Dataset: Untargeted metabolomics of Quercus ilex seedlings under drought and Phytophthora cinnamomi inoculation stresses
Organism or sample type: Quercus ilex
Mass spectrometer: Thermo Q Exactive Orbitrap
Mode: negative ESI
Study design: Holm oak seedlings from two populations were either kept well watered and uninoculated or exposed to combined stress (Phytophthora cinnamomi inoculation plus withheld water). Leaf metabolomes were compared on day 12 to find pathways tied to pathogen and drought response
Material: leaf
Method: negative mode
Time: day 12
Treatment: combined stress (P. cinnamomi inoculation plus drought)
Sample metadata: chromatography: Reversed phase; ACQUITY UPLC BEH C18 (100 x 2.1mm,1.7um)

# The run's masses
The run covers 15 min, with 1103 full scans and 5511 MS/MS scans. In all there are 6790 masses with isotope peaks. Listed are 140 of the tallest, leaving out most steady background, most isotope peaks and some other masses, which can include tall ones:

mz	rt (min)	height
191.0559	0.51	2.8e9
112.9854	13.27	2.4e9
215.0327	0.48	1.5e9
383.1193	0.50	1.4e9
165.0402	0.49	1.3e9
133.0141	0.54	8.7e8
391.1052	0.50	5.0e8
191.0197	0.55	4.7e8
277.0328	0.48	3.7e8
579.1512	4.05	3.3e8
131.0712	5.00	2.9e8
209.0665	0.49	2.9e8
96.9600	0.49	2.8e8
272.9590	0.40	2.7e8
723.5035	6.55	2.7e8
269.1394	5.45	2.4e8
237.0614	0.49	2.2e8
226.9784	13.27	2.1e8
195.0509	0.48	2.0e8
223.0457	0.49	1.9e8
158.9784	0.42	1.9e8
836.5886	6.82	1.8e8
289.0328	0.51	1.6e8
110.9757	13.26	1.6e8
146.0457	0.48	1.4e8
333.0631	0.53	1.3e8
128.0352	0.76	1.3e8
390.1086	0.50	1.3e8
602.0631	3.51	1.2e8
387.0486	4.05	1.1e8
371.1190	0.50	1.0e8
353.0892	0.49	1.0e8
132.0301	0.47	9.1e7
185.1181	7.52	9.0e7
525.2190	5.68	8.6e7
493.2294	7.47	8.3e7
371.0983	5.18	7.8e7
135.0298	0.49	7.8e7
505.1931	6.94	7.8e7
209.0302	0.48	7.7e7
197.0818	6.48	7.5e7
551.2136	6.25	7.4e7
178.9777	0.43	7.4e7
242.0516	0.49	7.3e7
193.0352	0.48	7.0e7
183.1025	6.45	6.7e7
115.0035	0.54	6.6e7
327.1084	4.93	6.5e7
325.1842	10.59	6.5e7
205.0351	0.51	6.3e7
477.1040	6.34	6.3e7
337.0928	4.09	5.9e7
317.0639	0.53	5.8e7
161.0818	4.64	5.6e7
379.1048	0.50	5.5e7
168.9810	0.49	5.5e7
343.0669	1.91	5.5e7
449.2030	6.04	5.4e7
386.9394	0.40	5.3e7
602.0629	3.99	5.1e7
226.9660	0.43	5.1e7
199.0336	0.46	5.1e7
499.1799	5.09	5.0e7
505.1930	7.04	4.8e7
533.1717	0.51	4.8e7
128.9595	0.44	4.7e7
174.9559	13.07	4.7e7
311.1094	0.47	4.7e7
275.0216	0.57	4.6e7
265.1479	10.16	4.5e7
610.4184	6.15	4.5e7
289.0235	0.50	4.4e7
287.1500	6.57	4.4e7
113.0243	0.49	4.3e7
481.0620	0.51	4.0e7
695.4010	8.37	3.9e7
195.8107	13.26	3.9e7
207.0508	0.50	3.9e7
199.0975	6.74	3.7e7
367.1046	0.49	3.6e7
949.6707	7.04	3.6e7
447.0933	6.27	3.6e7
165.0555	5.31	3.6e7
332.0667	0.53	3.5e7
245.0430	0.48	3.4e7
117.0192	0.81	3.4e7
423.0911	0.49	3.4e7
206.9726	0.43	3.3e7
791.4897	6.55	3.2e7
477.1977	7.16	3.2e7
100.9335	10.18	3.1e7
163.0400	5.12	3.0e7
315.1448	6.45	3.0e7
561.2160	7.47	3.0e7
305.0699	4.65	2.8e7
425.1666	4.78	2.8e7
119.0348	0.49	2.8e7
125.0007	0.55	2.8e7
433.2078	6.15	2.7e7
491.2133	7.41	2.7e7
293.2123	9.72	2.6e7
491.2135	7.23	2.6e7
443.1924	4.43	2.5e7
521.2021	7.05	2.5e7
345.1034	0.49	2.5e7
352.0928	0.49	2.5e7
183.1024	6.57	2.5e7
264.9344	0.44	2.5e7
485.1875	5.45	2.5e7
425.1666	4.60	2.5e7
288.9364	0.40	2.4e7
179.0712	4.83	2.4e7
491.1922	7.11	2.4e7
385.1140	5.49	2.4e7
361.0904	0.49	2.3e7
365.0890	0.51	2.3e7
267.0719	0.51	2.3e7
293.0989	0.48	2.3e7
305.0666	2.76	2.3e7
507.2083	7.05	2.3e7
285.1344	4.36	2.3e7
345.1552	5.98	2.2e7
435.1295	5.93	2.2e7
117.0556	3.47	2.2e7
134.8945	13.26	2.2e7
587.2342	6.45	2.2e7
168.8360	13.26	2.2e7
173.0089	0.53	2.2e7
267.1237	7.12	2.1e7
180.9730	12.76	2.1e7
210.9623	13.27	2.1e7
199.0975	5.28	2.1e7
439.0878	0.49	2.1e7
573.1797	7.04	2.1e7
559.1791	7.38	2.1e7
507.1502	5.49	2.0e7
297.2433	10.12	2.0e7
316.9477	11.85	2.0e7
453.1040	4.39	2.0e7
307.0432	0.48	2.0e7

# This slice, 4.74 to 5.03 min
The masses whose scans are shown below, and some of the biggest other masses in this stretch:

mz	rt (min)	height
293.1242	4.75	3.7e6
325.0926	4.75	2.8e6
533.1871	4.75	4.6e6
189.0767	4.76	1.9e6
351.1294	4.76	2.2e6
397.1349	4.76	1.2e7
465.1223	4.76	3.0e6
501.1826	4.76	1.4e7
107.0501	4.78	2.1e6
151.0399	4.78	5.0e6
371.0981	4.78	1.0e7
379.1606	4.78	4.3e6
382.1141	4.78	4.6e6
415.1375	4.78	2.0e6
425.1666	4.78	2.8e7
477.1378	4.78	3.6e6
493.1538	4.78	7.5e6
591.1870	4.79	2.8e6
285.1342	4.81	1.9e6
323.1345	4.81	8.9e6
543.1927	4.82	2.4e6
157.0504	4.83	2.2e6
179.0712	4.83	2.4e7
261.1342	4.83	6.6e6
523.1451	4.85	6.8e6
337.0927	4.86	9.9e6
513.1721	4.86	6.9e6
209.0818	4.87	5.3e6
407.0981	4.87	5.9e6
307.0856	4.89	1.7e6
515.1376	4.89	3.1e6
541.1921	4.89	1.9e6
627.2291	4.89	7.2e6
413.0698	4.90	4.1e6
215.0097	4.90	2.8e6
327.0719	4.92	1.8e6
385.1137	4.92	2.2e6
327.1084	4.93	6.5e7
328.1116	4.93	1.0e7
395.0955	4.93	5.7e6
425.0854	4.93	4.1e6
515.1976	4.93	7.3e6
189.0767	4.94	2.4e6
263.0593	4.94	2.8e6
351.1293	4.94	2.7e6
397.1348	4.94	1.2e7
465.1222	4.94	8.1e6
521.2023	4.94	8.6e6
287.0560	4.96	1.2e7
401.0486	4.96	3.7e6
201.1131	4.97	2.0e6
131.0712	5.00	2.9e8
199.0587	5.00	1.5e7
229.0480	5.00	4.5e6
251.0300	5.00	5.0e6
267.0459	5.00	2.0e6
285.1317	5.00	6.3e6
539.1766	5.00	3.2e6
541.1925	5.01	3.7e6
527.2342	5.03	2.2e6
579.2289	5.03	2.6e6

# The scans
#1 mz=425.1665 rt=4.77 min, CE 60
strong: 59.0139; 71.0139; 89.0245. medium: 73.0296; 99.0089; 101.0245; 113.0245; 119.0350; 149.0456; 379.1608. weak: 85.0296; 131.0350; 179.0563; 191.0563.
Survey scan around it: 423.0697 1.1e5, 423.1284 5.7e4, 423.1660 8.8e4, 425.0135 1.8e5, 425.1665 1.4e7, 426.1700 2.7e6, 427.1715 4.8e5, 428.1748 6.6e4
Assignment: Composition C17H29O12-; not identified further. Estimated probability 1.00.
Assigned peaks: 59.0139 = C2H3O2-; 71.0139 = C3H3O2-; 73.0296 = C3H5O2-; 85.0296 = C4H5O2-; 89.0245 = C3H5O3-; 99.0089 = C4H3O3-; 101.0245 = C4H5O3-; 113.0245 = C5H5O3-; 119.0350 = C4H7O4-; 131.0350 = C5H7O4-; 149.0456 = C5H9O5-; 179.0563 = C6H11O6-; 191.0563 = C7H11O6-; 379.1608 = C16H27O10- (loss of CH2O2)

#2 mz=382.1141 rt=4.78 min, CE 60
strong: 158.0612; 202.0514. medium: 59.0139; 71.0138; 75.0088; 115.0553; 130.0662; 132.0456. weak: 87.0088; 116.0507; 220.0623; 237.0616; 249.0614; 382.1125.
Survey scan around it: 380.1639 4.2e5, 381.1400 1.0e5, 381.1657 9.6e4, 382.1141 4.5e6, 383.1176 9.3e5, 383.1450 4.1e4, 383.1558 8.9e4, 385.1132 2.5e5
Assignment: C17H20NO9-; most likely C17H21NO9 as [M-H]-. No structure assigned. Estimated probability 1.00.
Structure candidates for C17H21NO9 [M-H]-, most likely first: O=C(O)C(Cc1c[nH]c2ccc(O)cc12)OC1OC(CO)C(O)C(O)C1O (in silico): 0.09; O=C(O)C(CC1C(=O)Nc2ccccc21)OC1OC(CO)C(O)C(O)C1O (in silico): 0.03; not listed: 0.88
Assigned peaks: 59.0139 = C2H3O2-; 71.0138 = C3H3O2-; 75.0088 = C2H3O3-; 87.0088 = C3H3O3-; 115.0553 = C9H7-; 116.0507 = C8H6N-; 130.0662 = C9H8N-; 132.0456 = C8H6NO-; 158.0612 = C10H8NO-; 202.0514 = C11H8NO3- (loss of C6H12O6); 220.0623 = C11H10NO4- (loss of C6H10O5); 237.0616 = C8H13O8- (loss of C9H7NO); 249.0614 = C9H13O8- (loss of C8H7NO); 382.1125 = C17H20NO9- (precursor)

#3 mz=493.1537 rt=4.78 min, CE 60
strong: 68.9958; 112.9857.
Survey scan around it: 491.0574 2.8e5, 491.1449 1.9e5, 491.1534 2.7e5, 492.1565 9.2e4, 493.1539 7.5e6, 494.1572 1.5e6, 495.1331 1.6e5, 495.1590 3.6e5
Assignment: Appears at about the same time as scan 1, and together they fit one molecule, C16H28O10, as [M+HCOO]- there and [M+HCOO+HCOONa]- here. Without that clue: C18H28F3O12-; most likely C16H28O10 as [M+CF3COO]-. No structure assigned. Estimated probability 0.92. Likely class: Fatty Acyls. This ion alone may not settle the call.
Assigned peaks: 68.9958 = CF3-; 112.9857 = C2F3O2-

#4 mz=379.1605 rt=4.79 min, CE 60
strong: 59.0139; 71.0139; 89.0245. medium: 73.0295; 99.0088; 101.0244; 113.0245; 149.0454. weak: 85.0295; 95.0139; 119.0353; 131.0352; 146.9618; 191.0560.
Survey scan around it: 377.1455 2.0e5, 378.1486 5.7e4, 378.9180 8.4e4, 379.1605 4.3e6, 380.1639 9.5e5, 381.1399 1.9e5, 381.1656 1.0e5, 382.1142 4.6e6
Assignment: Appears at about the same time as scan 3, and the two masses fit one molecule, C16H28O10, as [M+CF3COO]- there and [M-H]- here. [M-H]- of C16H28O10; a weak lead is 3-Methyl-3-butenyl apiosyl-(1->6)-glucoside, C=C(C)CCOC1OC(COC2OCC(O)(CO)C2O)C(O)C(O)C1O or something close to it. Estimated probability 0.50. Likely class: Fatty Acyls.
Assigned peaks: 59.0139 = C2H3O2-; 71.0139 = C3H3O2-; 73.0295 = C3H5O2-; 85.0295 = C4H5O2-; 89.0245 = C3H5O3-; 99.0088 = C4H3O3-; 101.0244 = C4H5O3-; 113.0245 = C5H5O3-; 119.0353 = C4H7O4-; 131.0352 = C5H7O4-; 149.0454 = C5H9O5-; 191.0560 = C7H11O6- (loss of C9H16O4)

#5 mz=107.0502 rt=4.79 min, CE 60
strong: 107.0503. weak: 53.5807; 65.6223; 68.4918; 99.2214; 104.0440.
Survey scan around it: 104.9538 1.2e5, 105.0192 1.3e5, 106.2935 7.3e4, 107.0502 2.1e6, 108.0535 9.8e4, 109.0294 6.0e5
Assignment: Composition C7H7O-; not identified further. May be an in-source fragment.

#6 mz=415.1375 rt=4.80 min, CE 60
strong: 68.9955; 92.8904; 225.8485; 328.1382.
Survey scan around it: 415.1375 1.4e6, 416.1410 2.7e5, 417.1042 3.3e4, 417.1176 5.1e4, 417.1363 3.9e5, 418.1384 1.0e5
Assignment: Comes out with scan 4, and the two masses fit one molecule, C16H28O10, as [M-H]- there and [M+Cl]- here. The ion is then C16H28ClO10-.

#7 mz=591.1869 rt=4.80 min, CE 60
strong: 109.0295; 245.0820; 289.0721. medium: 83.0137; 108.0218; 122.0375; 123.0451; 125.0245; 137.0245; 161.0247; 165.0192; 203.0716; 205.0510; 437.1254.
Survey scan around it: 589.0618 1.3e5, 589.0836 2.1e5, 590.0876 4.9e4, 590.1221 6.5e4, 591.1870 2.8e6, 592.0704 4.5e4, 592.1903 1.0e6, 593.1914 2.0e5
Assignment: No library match. Candidate ion formulas, none certain: C32H31O11- 0.88. The first would be C32H32O11 as [M-H]-. Assuming C32H31O11-: fragments: 437.1254 C24H21O8-, 289.0721 C15H13O6-, 245.0820 C14H13O4-, 205.0510 C11H9O4-, 203.0716 C12H11O3-, 165.0192 C8H5O4-, 161.0247 C9H5O3-, 137.0245 C7H5O3-, 125.0245 C6H5O3-, 123.0451 C7H7O2-, 109.0295 C6H5O2-, 83.0137 C4H3O2-.

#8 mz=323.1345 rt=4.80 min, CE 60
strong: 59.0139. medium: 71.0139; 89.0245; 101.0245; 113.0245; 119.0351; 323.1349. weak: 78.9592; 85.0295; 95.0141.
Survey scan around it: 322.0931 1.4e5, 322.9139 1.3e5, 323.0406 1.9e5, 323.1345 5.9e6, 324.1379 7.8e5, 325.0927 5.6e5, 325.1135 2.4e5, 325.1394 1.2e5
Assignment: Composition C13H23O9-; not identified further. Estimated probability 1.00.
Assigned peaks: 59.0139 = C2H3O2-; 71.0139 = C3H3O2-; 85.0295 = C4H5O2-; 89.0245 = C3H5O3-; 101.0245 = C4H5O3-; 113.0245 = C5H5O3-; 119.0351 = C4H7O4-; 323.1349 = C13H23O9- (precursor)

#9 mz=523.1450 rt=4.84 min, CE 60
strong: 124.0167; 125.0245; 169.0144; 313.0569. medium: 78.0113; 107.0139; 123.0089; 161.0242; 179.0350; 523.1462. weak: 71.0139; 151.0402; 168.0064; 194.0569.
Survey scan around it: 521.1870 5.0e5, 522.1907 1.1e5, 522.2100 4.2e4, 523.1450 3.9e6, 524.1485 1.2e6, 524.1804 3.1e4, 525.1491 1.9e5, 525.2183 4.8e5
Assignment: Composition C24H27O13-; not identified further. Estimated probability 1.00.
Assigned peaks: 71.0139 = C3H3O2-; 124.0167 = C6H4O3-•; 125.0245 = C6H5O3-; 151.0402 = C8H7O3-; 161.0242 = C9H5O3-; 169.0144 = C7H5O5-; 179.0350 = C9H7O4-; 313.0569 = C13H13O9-; 523.1462 = C24H27O13- (precursor)

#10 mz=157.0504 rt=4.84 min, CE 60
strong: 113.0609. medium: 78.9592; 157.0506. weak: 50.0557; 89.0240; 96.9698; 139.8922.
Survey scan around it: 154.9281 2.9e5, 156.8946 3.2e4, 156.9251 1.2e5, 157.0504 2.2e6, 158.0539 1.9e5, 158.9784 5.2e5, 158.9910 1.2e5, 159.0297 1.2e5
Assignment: C7H9O4-; most likely C7H10O4 as [M-H]-. No structure assigned. Estimated probability 0.99.
Assigned peaks: 89.0240 = C3H5O3- (loss of C4H4O); 113.0609 = C6H9O2- (loss of CO2); 157.0506 = C7H9O4- (precursor)

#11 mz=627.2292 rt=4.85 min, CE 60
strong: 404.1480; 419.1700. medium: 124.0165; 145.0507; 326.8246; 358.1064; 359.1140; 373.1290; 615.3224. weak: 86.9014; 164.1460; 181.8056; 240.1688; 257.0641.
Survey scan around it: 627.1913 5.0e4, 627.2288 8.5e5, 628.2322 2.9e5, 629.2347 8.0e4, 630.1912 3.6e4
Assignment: Composition C29H39O15-; not identified further. Estimated probability 0.99.
Assigned peaks: 124.0165 = C6H4O3-•; 145.0507 = C6H9O4-; 358.1064 = C19H18O7-•; 359.1140 = C19H19O7-; 373.1290 = C20H21O7-; 404.1480 = C21H24O8-•

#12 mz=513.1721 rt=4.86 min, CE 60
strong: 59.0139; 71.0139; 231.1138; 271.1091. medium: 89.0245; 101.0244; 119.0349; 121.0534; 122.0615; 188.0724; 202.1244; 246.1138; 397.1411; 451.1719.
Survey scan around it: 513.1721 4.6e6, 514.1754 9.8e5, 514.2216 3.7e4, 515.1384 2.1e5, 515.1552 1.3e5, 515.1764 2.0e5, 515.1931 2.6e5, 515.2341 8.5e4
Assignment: C22H29N2O12-; most likely C22H30N2O12 as [M-H]-. No structure assigned. Estimated probability 0.92.
Assigned peaks: 59.0139 = C2H3O2-; 71.0139 = C3H3O2-; 89.0245 = C3H5O3-; 101.0244 = C4H5O3-; 119.0349 = C4H7O4-; 121.0534 = C7H7NO-•; 122.0615 = C7H8NO-; 188.0724 = C11H10NO2-; 202.1244 = C13H16NO-; 231.1138 = C13H15N2O2-; 246.1138 = C14H16NO3-; 271.1091 = C15H15N2O3-; 397.1411 = C21H21N2O6-; 451.1719 = C21H27N2O9- (loss of CH2O3)

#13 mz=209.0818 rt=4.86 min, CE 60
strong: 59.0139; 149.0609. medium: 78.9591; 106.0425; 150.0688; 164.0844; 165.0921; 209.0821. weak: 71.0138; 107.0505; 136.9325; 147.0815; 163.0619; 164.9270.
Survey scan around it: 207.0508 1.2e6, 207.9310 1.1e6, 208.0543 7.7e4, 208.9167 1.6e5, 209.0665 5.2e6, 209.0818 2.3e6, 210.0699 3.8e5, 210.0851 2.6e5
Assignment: Composition C11H13O4-; not identified further. Estimated probability 1.00.
Assigned peaks: 59.0139 = C2H3O2- (loss of C9H10O2); 106.0425 = C7H6O-•; 147.0815 = C10H11O- (loss of CH2O3); 149.0609 = C9H9O2- (loss of C2H4O2); 150.0688 = C9H10O2-•; 164.0844 = C10H12O2-•; 165.0921 = C10H13O2- (loss of CO2); 209.0821 = C11H13O4- (precursor)

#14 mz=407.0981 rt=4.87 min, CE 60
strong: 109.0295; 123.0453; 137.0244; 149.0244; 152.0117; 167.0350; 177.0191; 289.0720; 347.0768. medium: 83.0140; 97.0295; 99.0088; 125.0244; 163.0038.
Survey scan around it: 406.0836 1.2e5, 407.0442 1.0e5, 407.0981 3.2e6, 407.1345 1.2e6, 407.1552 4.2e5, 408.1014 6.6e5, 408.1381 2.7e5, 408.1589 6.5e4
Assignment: Composition C19H19O10-; not identified further. Estimated probability 1.00.
Assigned peaks: 83.0140 = C4H3O2-; 97.0295 = C5H5O2-; 99.0088 = C4H3O3-; 109.0295 = C6H5O2-; 123.0453 = C7H7O2-; 125.0244 = C6H5O3-; 137.0244 = C7H5O3-; 149.0244 = C8H5O3-; 152.0117 = C7H4O4-•; 167.0350 = C8H7O4-; 177.0191 = C9H5O4-; 289.0720 = C15H13O6- (loss of C4H6O4); 347.0768 = C17H15O8- (loss of C2H4O2)

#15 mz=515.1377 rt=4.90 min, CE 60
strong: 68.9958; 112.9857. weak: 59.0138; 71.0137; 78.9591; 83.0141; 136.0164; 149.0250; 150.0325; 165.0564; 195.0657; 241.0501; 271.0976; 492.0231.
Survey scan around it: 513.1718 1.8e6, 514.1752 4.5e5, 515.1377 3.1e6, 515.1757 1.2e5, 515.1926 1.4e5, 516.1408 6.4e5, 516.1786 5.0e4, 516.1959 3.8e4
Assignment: Ion formula probably C20H28NaO14-. This ion alone may not settle the call. Estimated probability 0.58.
Assigned peaks: 59.0138 = C2H3O2-; 68.9958 = CH2NaO2-; 112.9857 = C2H2NaO4-

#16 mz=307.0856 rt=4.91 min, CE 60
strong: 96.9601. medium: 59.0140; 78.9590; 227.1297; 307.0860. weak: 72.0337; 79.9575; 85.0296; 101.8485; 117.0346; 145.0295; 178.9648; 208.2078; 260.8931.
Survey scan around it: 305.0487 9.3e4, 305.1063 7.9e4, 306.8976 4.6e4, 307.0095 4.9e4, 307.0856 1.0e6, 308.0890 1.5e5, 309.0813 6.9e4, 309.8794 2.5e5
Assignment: C12H19O7S-; most likely C12H20O7S as [M-H]-. No structure assigned. Estimated probability 0.94.
Structure candidates for C12H20O7S [M-H]-, most likely first: 11-sulfooxy-9,10-dihydrojasmonic acid, CC(CCCC1C(=O)CCC1CC(=O)O)OS(=O)(=O)O: 0.16; 12-sulfooxy-9,10-dihydrojasmonic acid, O=C(O)CC1CCC(=O)C1CCCCCOS(=O)(=O)O: 0.06; not listed: 0.78
Assigned peaks: 59.0140 = C2H3O2-; 85.0296 = C4H5O2-; 96.9601 = HO4S-; 117.0346 = C8H5O-; 145.0295 = C9H5O2-; 227.1297 = C12H19O4- (loss of SO3); 307.0860 = C12H19O7S- (precursor)

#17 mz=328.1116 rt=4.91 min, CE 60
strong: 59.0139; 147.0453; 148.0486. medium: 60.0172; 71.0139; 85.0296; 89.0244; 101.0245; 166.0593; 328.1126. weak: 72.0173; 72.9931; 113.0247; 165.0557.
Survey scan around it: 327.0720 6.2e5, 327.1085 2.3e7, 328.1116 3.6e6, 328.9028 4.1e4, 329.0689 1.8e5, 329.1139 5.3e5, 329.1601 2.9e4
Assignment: C15H19O8-; most likely C15H20O8 as [M-H]-. No structure assigned. What was isolated is the M+1 isotope of that ion. Estimated probability 0.93.

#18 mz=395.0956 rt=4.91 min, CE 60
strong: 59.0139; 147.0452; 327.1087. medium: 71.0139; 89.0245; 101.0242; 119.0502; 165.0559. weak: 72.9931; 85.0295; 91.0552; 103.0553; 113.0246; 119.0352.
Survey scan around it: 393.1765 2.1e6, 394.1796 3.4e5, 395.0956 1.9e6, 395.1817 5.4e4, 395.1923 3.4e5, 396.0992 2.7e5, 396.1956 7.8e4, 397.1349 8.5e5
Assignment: C16H20NaO10-; most likely C15H20O8 as [M-H+HCOONa]-. No structure assigned. This ion alone may not settle the call. Estimated probability 0.93.
Assigned peaks: 59.0139 = C2H3O2-; 71.0139 = C3H3O2-; 72.9931 = C2HO3-; 85.0295 = C4H5O2-; 89.0245 = C3H5O3-; 101.0242 = C4H5O3-; 103.0553 = C8H7-; 113.0246 = C5H5O3-; 119.0352 = C4H7O4-; 119.0502 = C8H7O-; 147.0452 = C9H7O2-; 165.0559 = C9H9O3-; 327.1087 = C15H19O8- (loss of CHNaO2)

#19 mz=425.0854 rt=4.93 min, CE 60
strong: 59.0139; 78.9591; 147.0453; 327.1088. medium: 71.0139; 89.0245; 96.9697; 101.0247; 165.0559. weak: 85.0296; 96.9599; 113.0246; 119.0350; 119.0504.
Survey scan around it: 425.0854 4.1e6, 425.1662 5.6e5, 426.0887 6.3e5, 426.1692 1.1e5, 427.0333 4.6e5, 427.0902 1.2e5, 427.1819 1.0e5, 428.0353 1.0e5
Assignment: Formula only (level 4): C15H23O12P, [M-H]-.
Assigned peaks: 59.0139 = C2H3O2-; 71.0139 = C3H3O2-; 78.9591 = O3P-; 85.0296 = C4H5O2-; 89.0245 = C3H5O3-; 96.9697 = H2O4P-; 101.0247 = C4H5O3-; 113.0246 = C5H5O3-; 119.0350 = C4H7O4-; 119.0504 = C8H7O-; 147.0453 = C9H7O2-; 165.0559 = C9H9O3-; 327.1088 = C15H19O8- (loss of H3PO4)

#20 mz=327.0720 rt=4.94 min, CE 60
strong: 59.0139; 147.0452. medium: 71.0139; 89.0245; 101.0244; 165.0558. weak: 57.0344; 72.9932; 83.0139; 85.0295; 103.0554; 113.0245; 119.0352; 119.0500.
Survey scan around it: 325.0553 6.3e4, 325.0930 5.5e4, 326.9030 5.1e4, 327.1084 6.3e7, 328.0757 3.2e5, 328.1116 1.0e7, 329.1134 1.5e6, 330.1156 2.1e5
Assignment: C14H15O9-; most likely C14H16O9 as [M-H]-. No structure assigned. Estimated probability 0.97.
Assigned peaks: 59.0139 = C2H3O2-; 71.0139 = C3H3O2-; 72.9932 = C2HO3-; 85.0295 = C4H5O2-; 89.0245 = C3H5O3-; 101.0244 = C4H5O3-; 103.0554 = C8H7-; 113.0245 = C5H5O3-; 119.0352 = C4H7O4-; 119.0500 = C8H7O-; 147.0452 = C9H7O2- (loss of C5H8O7); 165.0558 = C9H9O3- (loss of C5H6O6)

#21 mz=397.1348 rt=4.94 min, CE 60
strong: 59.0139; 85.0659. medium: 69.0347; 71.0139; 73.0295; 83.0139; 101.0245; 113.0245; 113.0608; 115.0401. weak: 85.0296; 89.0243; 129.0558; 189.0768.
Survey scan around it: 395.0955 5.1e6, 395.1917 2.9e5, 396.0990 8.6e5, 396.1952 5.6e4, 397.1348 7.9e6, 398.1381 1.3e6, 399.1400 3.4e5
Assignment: Composition C15H25O12-; not identified further. Estimated probability 0.99.
Assigned peaks: 59.0139 = C2H3O2-; 69.0347 = C4H5O-; 71.0139 = C3H3O2-; 73.0295 = C3H5O2-; 83.0139 = C4H3O2-; 85.0296 = C4H5O2-; 85.0659 = C5H9O-; 101.0245 = C4H5O3-; 113.0245 = C5H5O3-; 113.0608 = C6H9O2-; 115.0401 = C5H7O3-; 129.0558 = C6H9O3-; 189.0768 = C8H13O5-

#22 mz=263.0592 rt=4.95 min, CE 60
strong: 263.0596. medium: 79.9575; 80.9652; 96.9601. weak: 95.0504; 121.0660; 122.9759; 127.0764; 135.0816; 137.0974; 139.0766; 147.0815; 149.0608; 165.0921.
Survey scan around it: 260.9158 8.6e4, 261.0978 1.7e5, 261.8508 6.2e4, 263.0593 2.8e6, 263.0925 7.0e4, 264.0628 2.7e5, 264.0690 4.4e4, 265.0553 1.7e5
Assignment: Composition C10H15O6S-; not identified further. Estimated probability 0.99.
Assigned peaks: 80.9652 = HO3S- (loss of C10H14O3); 95.0504 = C6H7O- (loss of C4H8O5S); 96.9601 = HO4S- (loss of C10H14O2); 121.0660 = C8H9O- (loss of C2H6O5S); 122.9759 = C2H3O4S- (loss of C8H12O2); 127.0764 = C7H11O2- (loss of C3H4O4S); 135.0816 = C9H11O- (loss of CH4O5S); 137.0974 = C9H13O- (loss of CH2O5S); 139.0766 = C8H11O2- (loss of C2H4O4S); 149.0608 = C9H9O2-; 165.0921 = C10H13O2- (loss of H2O4S); 263.0596 = C10H15O6S- (precursor)

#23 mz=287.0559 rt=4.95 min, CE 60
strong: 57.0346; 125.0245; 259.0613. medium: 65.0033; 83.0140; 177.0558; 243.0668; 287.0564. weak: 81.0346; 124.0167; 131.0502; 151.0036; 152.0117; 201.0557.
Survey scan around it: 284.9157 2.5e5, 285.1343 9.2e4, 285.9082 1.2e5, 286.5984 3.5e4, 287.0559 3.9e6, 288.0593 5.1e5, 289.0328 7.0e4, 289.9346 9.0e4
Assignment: [M-H]- of Dihydrokaempferol (C15H12O6); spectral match. O=C1c2c(O)cc(O)cc2OC(c2ccc(O)cc2)C1O Ambiguous: Maesopsin (O=C1c2c(O)cc(O)cc2OC1(O)Cc1ccc(O)cc1) fits too. Belongs to Phenylpropanoids and polyketides / Flavonoids.
Assigned peaks: 57.0346 = C3H5O-; 65.0033 = C4HO-; 81.0346 = C5H5O-; 83.0140 = C4H3O2-; 125.0245 = C6H5O3- (loss of C9H6O3); 131.0502 = C9H7O- (loss of C6H4O5); 201.0557 = C12H9O3- (loss of C3H2O3); 243.0668 = C14H11O4- (loss of CO2); 259.0613 = C14H11O5- (loss of CO); 287.0564 = C15H11O6- (precursor)

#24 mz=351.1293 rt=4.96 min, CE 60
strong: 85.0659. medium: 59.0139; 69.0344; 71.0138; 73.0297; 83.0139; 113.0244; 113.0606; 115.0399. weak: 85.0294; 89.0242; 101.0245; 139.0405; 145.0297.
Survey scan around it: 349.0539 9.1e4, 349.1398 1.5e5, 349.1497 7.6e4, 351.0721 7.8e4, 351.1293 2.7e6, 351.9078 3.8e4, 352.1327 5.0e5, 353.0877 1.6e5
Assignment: Appears at about the same time as scan 21, and the two masses fit one molecule, C14H24O10, as [M+HCOO]- there and [M-H]- here. So this ion is probably C14H23O10-.
Assigned peaks: 59.0139 = C2H3O2-; 69.0344 = C4H5O-; 71.0138 = C3H3O2-; 73.0297 = C3H5O2-; 83.0139 = C4H3O2-; 85.0294 = C4H5O2-; 85.0659 = C5H9O-; 89.0242 = C3H5O3-; 101.0245 = C4H5O3-; 113.0244 = C5H5O3-; 113.0606 = C6H9O2-; 115.0399 = C5H7O3-; 139.0405 = C7H7O3-; 145.0297 = C9H5O2-

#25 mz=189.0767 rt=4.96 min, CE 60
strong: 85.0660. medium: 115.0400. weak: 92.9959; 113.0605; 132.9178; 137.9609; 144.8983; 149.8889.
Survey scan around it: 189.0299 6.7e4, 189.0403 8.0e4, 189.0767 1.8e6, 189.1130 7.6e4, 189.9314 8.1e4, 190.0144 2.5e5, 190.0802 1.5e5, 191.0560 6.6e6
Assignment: Composition C8H13O5-; not identified further. Estimated probability 1.00.
Assigned peaks: 85.0660 = C5H9O- (loss of C3H4O4); 113.0605 = C6H9O2- (loss of C2H4O3); 115.0400 = C5H7O3- (loss of C3H6O2)

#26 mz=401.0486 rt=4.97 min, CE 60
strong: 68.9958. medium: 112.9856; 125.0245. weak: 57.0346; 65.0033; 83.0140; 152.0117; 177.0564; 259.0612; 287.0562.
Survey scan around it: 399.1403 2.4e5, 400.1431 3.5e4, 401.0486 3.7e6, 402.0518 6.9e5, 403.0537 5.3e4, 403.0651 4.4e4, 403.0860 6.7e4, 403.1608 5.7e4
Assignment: Elutes with scan 23, and together they fit one molecule, C15H12O6, as [M-H]- there and [M+CF3COO]- here. The ion is then C17H12F3O8-.
Assigned peaks: 57.0346 = C3H5O-; 68.9958 = CF3-; 112.9856 = C2F3O2-; 125.0245 = C6H5O3-; 259.0612 = C14H11O5- (loss of C3HF3O3); 287.0562 = C15H11O6- (loss of C2HF3O2)

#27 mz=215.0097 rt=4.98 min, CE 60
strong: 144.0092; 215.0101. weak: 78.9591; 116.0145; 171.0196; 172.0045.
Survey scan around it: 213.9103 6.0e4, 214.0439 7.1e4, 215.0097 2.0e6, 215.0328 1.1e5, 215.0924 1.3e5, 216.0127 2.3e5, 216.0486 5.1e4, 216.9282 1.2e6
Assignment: C10H3N2O4-; most likely C10H4N2O4 as [M-H]-. No structure assigned. Estimated probability 0.99.
Structure candidates for C10H4N2O4 [M-H]-, most likely first: pyrrolo[3,4-f]isoindole-1,3,5,7-tetrone, O=c1[nH]c(=O)c2cc3c(=O)[nH]c(=O)c3cc12: 0.49; pyrrolo[3,4-e]isoindole-1,3,6,8-tetrone, O=c1[nH]c(=O)c2c1ccc1c(=O)[nH]c(=O)c12: 0.11; 3,5-diiminofuro[3,4-f][2]benzofuran-1,7-dione, N=c1oc(=O)c2cc3c(=O)oc(=N)c3cc12: 0.04; not listed: 0.36

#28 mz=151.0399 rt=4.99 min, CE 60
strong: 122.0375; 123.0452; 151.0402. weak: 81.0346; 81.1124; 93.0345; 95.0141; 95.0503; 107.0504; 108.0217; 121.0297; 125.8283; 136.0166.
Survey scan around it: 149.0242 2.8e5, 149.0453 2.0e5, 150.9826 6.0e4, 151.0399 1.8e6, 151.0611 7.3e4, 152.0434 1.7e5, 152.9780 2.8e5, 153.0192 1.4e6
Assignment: Composition C8H7O3-; not identified further. Estimated probability 1.00.
Assigned peaks: 95.0503 = C6H7O- (loss of C2O2); 107.0504 = C7H7O- (loss of CO2); 122.0375 = C7H6O2-•; 123.0452 = C7H7O2- (loss of CO); 151.0402 = C8H7O3- (precursor)

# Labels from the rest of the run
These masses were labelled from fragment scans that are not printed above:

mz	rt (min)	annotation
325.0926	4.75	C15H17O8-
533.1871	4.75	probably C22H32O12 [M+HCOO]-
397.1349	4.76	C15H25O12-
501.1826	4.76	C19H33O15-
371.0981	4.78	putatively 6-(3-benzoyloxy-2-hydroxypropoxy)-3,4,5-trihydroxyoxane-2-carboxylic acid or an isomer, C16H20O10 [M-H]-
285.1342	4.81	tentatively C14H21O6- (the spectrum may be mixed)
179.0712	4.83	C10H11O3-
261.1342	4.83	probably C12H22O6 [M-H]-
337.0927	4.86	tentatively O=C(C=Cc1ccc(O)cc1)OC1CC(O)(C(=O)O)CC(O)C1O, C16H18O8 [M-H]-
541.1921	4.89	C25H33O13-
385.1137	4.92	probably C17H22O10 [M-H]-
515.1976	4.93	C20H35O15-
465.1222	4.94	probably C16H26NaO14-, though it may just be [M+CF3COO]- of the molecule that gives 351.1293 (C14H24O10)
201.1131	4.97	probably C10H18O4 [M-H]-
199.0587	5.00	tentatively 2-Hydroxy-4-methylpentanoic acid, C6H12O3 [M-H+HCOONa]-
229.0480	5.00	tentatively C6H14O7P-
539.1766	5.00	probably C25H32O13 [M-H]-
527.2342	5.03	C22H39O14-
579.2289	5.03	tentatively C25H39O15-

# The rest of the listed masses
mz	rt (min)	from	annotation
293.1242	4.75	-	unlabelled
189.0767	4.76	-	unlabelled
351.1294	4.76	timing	probably [M-H]- of the molecule that gives 397.1349 (C14H24O10)
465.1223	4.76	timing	probably [M+HCOO+HCOONa]- of the molecule that gives 397.1349 (C14H24O10)
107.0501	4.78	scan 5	probably C7H7O-
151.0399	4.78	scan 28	C8H7O3-
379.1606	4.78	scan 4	tentatively 3-Methyl-3-butenyl apiosyl-(1->6)-glucoside or an isomer, C16H28O10 [M-H]-
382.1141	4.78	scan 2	probably C17H21NO9 [M-H]-
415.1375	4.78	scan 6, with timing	probably [M+Cl]- of the molecule that gives 379.1606 (tentatively 3-Methyl-3-butenyl apiosyl-(1->6)-glucoside or an isomer)
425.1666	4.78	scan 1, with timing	probably [M+HCOO]- of the molecule that gives 379.1606 (tentatively 3-Methyl-3-butenyl apiosyl-(1->6)-glucoside or an isomer)
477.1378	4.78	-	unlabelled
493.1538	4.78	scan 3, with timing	probably [M+CF3COO]- of the molecule that gives 379.1606 (tentatively 3-Methyl-3-butenyl apiosyl-(1->6)-glucoside or an isomer)
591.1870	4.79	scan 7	unlabelled
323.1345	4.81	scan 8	C13H23O9-
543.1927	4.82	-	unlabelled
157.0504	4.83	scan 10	probably C7H10O4 [M-H]-
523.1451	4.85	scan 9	C24H27O13-
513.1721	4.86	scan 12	probably C22H30N2O12 [M-H]-
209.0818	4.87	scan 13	C11H13O4-
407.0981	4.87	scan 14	C19H19O10-
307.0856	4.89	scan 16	probably C12H20O7S [M-H]-
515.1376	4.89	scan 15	tentatively C20H28NaO14-
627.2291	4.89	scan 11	C29H39O15-
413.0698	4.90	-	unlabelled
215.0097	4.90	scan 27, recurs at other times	probably C10H4N2O4 [M-H]- (perhaps background, or a peak's tail)
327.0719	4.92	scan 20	probably C14H16O9 [M-H]-
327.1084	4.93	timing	probably [M-H]- of the molecule that gives 395.0955 (C15H20O8)
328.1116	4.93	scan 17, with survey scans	probably an isotope peak of 327.1084
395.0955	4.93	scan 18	probably C15H20O8 [M-H+HCOONa]-
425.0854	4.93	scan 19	probably C15H23O12P [M-H]-
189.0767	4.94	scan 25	C8H13O5-
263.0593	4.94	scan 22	C10H15O6S-
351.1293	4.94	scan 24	probably C14H24O10 [M-H]-
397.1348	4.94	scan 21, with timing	probably [M+HCOO]- of the molecule that gives 351.1293 (C14H24O10)
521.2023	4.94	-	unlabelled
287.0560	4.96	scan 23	putatively Dihydrokaempferol or an isomer, C15H12O6 [M-H]-
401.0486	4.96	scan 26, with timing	probably [M+CF3COO]- of the molecule that gives 287.0560 (putatively Dihydrokaempferol or an isomer)
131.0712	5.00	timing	probably [M-H]- of the molecule that gives 199.0587 (tentatively 2-Hydroxy-4-methylpentanoic acid)
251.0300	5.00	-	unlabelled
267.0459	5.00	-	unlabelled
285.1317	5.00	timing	probably [2M+Na-2H]- of the molecule that gives 199.0587 (tentatively 2-Hydroxy-4-methylpentanoic acid)
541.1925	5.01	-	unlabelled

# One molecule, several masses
- At 4.76 min, 3 masses probably come from one molecule, C14H24O10: 397.1349 [M+HCOO]-, 351.1294 [M-H]- and 465.1223 [M+HCOO+HCOONa]-.
- At 4.78 min, 4 masses probably come from one molecule, tentatively 3-Methyl-3-butenyl apiosyl-(1->6)-glucoside or an isomer (C16H28O10): 379.1606 [M-H]-, 425.1666 [M+HCOO]-, 415.1375 [M+Cl]- and 493.1538 [M+CF3COO]-.
- At 4.93 min, 2 masses probably come from one molecule, C15H20O8: 395.0955 [M-H+HCOONa]- and 327.1084 [M-H]-.
- At 4.94 min, 2 masses probably come from one molecule, C14H24O10: 351.1293 [M-H]- and 397.1348 [M+HCOO]-.
- At 4.96 min, 2 masses probably come from one molecule, putatively Dihydrokaempferol or an isomer (C15H12O6): 287.0560 [M-H]- and 401.0486 [M+CF3COO]-.
- At 5.00 min, 3 masses probably come from one molecule, tentatively 2-Hydroxy-4-methylpentanoic acid (C6H12O3): 199.0587 [M-H+HCOONa]-, 131.0712 [M-H]- and 285.1317 [2M+Na-2H]-.